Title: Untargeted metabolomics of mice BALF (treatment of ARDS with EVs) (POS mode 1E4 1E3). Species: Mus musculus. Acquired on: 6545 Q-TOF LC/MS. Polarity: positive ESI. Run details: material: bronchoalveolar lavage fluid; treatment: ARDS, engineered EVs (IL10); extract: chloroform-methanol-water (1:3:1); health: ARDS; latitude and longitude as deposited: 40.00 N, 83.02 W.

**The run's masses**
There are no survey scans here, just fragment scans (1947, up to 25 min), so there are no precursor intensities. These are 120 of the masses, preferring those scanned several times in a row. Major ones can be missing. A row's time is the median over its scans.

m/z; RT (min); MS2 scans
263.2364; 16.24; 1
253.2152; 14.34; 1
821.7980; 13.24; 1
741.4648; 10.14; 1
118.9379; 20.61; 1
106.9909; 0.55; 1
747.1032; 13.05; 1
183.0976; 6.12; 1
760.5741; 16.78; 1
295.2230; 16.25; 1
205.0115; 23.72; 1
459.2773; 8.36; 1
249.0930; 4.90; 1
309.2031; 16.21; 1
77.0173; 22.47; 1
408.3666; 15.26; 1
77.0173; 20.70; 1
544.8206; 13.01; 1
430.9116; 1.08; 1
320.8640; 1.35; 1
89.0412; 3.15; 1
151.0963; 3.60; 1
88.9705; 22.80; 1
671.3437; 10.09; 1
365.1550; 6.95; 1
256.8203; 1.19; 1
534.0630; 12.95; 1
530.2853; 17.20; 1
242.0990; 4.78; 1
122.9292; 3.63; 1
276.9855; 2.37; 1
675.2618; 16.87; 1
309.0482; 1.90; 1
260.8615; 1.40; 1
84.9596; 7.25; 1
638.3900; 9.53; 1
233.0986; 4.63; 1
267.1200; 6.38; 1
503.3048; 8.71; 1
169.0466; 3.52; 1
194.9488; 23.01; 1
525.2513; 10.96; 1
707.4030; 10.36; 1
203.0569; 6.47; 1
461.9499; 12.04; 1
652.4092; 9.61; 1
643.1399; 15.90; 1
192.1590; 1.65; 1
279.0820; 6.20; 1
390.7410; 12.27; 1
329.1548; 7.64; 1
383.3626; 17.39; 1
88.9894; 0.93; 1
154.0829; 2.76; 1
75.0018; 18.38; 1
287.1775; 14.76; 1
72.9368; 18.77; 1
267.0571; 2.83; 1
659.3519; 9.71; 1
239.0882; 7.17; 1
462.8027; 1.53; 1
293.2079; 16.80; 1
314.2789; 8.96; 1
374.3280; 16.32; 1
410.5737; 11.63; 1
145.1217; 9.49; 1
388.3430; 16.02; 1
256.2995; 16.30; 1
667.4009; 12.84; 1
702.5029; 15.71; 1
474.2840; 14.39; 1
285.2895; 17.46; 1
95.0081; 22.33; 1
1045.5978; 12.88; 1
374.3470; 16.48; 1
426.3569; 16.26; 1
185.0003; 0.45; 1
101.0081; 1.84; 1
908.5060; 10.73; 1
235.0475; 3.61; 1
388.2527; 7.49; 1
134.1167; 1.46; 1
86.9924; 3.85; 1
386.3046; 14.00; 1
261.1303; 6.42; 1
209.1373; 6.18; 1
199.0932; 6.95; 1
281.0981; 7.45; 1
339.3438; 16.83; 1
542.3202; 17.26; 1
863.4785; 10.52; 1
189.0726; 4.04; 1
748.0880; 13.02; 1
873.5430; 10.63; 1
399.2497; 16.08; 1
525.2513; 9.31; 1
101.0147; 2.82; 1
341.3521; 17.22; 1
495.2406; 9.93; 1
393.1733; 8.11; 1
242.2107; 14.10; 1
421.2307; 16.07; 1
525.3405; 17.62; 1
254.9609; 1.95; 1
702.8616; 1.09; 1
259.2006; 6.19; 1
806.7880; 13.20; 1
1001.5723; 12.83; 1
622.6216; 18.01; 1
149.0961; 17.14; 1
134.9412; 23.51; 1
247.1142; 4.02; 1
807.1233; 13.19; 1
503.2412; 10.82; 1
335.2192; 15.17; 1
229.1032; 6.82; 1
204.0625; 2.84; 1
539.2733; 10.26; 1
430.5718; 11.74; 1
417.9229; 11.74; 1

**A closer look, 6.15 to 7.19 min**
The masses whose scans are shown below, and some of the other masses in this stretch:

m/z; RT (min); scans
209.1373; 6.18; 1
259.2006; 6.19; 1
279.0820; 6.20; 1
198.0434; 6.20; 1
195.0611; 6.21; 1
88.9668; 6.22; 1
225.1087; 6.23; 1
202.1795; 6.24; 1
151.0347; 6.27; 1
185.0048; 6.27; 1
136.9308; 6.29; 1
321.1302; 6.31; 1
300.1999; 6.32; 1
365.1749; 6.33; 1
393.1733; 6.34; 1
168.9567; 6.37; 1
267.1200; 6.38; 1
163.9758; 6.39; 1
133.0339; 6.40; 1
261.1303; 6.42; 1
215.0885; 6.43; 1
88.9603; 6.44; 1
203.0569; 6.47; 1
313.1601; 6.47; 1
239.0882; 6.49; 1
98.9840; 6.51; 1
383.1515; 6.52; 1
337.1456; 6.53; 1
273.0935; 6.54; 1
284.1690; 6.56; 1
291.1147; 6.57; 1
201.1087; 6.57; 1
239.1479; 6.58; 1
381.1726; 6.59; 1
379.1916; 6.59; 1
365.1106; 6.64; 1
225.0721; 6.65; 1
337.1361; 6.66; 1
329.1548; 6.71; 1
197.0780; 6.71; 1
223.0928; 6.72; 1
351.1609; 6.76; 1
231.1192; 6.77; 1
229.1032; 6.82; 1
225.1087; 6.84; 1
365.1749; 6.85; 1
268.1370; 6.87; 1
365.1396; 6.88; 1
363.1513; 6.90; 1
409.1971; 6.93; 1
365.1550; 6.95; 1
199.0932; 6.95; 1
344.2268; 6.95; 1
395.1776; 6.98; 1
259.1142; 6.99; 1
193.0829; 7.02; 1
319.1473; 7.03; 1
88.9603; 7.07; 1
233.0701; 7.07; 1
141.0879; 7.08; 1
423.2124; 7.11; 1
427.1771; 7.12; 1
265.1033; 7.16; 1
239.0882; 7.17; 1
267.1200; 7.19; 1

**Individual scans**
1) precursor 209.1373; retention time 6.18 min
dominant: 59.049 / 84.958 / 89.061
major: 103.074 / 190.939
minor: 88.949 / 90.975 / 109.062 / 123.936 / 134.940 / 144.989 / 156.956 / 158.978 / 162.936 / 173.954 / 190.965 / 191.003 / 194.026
Assigned ions: 103.074 C5H11O2+, 59.049 C3H7O+. C9H21O5+; most likely C9H20O5 as [M+H]+. No structure assigned.

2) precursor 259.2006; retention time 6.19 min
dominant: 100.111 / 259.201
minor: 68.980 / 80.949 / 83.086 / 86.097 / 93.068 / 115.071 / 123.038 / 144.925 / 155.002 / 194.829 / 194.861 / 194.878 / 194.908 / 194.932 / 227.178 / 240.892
C13H27N2O3+; most likely C13H26N2O3 as [M+H]+. No structure assigned.

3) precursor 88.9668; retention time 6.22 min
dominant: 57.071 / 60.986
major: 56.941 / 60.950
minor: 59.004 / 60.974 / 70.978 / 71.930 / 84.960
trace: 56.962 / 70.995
Likely inorganic or metal-containing ion. (p = 0.80)

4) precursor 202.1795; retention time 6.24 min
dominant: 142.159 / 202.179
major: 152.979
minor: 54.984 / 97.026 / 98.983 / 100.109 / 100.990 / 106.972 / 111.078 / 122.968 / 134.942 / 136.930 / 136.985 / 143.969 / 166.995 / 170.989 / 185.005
Losses from the precursor: C2H4O2 to 142.159. Ion formula C11H24NO2+; adduct and structure open. Some main peaks are unassigned, so the spectrum may be mixed.

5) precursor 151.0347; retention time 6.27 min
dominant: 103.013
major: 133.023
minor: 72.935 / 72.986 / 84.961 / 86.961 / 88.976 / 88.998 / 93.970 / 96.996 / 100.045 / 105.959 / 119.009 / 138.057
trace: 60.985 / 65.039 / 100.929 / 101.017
Losses from the precursor: H2O to 133.023, CH4O to 119.009.

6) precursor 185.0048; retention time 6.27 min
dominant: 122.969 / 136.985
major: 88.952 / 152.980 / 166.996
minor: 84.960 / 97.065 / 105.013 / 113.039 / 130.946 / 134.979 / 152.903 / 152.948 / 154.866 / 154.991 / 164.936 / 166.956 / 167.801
Likely inorganic or metal-containing ion. (p = 0.80)

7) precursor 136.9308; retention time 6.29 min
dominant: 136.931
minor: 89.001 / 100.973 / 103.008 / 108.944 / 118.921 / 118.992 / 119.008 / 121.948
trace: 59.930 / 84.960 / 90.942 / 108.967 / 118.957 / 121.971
Likely inorganic or metal-containing ion. (p = 0.65)

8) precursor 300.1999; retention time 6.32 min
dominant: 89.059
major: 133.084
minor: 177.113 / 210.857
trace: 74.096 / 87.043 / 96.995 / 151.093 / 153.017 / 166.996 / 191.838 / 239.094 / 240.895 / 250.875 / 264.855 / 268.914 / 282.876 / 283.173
Best ion formula, uncertain: C12H30NO7+. Another ion of the same compound would help confirm this. (p = 0.79)

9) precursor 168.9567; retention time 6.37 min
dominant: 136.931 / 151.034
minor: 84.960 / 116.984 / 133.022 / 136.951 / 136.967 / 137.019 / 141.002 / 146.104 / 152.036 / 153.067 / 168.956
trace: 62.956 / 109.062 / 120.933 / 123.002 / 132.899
Likely inorganic or metal-containing ion. (p = 0.80)

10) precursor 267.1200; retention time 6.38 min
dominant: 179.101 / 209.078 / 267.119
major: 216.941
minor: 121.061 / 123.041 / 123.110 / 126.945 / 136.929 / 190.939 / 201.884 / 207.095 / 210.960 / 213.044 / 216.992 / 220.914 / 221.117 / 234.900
Best ion formula, uncertain: C12H20NaO5+. A better scan would help confirm this.

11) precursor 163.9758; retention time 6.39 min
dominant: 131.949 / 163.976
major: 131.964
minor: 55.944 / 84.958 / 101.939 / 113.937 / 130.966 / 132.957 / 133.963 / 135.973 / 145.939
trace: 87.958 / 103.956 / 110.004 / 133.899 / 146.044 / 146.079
Likely inorganic or metal-containing ion. (p = 0.80)

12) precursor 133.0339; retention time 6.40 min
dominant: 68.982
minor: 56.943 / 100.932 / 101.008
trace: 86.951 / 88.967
Reads as magnesium adduct ion (MgC3H9O4+). (p = 0.74)

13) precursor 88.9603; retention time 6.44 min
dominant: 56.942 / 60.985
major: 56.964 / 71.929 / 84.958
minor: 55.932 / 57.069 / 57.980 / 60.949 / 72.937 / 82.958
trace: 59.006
Likely inorganic or metal-containing ion. (p = 0.80)

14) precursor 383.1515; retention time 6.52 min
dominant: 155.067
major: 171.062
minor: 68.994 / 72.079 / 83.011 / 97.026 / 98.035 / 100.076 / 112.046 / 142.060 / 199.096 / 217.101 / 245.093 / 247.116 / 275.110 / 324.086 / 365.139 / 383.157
Losses from the precursor: H2O to 365.139.

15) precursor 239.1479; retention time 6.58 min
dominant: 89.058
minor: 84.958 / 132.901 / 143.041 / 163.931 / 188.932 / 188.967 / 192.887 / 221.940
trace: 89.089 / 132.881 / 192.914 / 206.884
Ion formula C10H23O6+; adduct and structure open. A better scan would help confirm this. Some main peaks are unassigned, so the spectrum may be mixed.

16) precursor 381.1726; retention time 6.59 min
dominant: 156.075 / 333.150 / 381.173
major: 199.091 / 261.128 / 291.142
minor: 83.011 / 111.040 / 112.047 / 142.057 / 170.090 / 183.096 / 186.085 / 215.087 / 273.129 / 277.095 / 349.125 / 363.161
Losses from the precursor: H2O to 363.161.

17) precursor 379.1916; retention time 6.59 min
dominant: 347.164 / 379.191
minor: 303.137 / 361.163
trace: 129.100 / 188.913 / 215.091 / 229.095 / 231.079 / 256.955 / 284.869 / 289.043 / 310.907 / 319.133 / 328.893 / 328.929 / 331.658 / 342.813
Losses from the precursor: CH4O to 347.164. Fragment formulas: 347.164 C21H20FN4+, 231.079 C17H11O+. Best ion formula, uncertain: C22H24FN4O+. (p = 0.59)

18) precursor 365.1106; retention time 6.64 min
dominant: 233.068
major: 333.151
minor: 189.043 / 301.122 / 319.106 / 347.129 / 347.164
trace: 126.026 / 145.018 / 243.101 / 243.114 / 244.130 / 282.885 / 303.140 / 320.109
Losses from the precursor: CH2O2 to 319.106, C5H8O4 to 233.068.

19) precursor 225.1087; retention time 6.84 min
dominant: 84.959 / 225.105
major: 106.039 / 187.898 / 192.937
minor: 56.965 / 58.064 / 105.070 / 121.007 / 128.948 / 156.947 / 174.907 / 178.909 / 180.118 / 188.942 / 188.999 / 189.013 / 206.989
Not annotated.

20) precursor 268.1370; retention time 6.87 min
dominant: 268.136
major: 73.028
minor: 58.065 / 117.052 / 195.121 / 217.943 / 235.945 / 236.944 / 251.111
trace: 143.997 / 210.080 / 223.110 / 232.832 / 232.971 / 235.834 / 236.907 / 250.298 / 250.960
Losses from the precursor: NH3 to 251.111.

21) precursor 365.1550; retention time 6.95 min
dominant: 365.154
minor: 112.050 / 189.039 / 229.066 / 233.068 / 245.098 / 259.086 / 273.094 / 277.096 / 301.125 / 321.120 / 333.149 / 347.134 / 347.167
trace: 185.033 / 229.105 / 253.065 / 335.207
Best ion formula, uncertain: C14H30KO8+. Another ion of the same compound would help confirm this.

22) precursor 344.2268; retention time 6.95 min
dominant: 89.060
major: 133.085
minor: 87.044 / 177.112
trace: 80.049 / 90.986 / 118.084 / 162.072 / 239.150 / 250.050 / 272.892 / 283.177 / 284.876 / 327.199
Fragments: 327.199 C14H31O8+, 177.112 C8H17O4+, 133.085 C6H13O3+, 89.060 C4H9O2+, 87.044 C4H7O2+. heptaethylene glycol, OCCOCCOCCOCCOCCOCCOCCO; C14H30O8, [M+NH4]+. No standard was run. (p = 0.94).
Possible structures for C14H30O8 [M+NH4]+ (probability):
heptaethylene glycol, OCCOCCOCCOCCOCCOCCOCCO: 94%
something else: 6%

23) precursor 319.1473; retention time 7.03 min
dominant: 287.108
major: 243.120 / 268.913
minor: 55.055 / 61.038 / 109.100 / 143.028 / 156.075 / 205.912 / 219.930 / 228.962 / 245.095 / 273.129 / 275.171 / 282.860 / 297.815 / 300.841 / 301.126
No confident match or formula.

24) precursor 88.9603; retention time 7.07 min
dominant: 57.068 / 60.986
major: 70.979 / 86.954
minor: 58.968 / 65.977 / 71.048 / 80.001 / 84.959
Likely inorganic or metal-containing ion. (p = 0.80)

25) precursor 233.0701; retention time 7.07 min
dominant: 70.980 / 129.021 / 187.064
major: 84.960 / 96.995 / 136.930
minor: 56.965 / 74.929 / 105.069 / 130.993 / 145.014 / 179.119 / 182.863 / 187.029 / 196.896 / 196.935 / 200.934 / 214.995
Losses from the precursor: CH2O2 to 187.064.

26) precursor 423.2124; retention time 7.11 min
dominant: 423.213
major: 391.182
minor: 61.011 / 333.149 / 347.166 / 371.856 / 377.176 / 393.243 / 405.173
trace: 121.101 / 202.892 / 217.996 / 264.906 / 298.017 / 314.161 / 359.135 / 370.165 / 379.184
Unassigned.

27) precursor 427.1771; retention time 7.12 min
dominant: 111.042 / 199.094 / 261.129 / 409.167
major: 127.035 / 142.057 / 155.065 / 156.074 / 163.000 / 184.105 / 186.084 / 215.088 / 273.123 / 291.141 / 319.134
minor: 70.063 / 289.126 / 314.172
Losses from the precursor: H2O to 409.167.

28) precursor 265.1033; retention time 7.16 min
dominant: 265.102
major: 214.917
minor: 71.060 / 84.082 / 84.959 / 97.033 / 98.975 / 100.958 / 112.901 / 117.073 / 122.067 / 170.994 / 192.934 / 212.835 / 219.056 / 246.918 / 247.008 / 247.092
Losses from the precursor: H2O to 247.092.

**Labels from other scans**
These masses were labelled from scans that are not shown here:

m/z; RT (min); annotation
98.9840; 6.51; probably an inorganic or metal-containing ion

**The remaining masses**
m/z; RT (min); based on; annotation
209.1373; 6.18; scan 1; probably C9H20O5 [M+H]+
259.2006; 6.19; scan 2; probably C13H26N2O3 [M+H]+
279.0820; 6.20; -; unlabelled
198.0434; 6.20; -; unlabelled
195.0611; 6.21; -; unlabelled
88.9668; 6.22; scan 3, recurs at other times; probably an inorganic or metal-containing ion (perhaps background, or a peak's tail)
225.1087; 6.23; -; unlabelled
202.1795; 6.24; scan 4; probably C11H24NO2+ (the spectrum may be mixed)
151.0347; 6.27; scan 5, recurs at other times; unlabelled (perhaps background, or a peak's tail)
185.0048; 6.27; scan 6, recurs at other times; probably an inorganic or metal-containing ion (perhaps background, or a peak's tail)
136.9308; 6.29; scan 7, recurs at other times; probably an inorganic or metal-containing ion (perhaps background, or a peak's tail)
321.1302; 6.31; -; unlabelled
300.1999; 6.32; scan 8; tentatively C12H30NO7+
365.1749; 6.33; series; likely a PEG-type polymer or detergent, in a series 44.026 Da apart in neutral mass
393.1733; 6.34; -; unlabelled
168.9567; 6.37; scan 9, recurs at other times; probably an inorganic or metal-containing ion (perhaps background, or a peak's tail)
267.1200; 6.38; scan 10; tentatively C12H20NaO5+
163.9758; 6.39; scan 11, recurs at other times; probably an inorganic or metal-containing ion (perhaps background, or a peak's tail)
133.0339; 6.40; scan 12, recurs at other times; probably a magnesium adduct ion (perhaps background, or a peak's tail)
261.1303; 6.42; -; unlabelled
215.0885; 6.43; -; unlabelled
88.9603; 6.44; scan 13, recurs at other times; probably an inorganic or metal-containing ion (perhaps background, or a peak's tail)
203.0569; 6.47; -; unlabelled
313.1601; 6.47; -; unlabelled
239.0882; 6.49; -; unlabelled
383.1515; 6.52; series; likely a PEG-type polymer or detergent, in a series 44.026 Da apart in neutral mass
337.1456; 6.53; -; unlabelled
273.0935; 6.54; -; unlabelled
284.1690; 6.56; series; likely a PEG-type polymer or detergent, in a series 44.026 Da apart in neutral mass
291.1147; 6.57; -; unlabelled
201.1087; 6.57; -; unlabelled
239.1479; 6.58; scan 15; probably C10H23O6+ (the spectrum may be mixed)
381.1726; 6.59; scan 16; unlabelled
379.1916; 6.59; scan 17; tentatively C22H24FN4O+
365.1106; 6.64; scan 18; unlabelled
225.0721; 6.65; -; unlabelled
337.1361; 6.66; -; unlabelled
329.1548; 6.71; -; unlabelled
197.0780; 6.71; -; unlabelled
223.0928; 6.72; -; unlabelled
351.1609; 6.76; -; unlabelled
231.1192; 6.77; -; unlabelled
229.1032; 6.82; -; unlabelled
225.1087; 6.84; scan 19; unlabelled
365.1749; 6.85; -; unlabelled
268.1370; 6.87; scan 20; unlabelled
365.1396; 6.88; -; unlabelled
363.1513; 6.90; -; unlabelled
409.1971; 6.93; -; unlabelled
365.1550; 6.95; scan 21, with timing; probably [M+K]+ of the molecule that gives 344.2268 (heptaethylene glycol), usually a lab contaminant
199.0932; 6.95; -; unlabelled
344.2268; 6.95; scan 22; heptaethylene glycol, C14H30O8 [M+NH4]+, usually a lab contaminant
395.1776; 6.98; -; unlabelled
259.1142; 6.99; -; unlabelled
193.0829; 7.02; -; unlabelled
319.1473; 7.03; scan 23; unlabelled
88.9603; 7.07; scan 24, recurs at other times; probably an inorganic or metal-containing ion (perhaps background, or a peak's tail)
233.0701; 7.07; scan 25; unlabelled
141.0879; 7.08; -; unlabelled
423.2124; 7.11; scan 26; unlabelled
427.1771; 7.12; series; likely a PEG-type polymer or detergent, in a series 44.026 Da apart in neutral mass
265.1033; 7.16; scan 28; unlabelled
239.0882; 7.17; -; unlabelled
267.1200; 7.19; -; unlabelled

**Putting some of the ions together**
- At 6.95 min, 2 masses probably come from one molecule, heptaethylene glycol (C14H30O8), usually a lab contaminant: 344.2268 [M+NH4]+ and 365.1550 [M+K]+.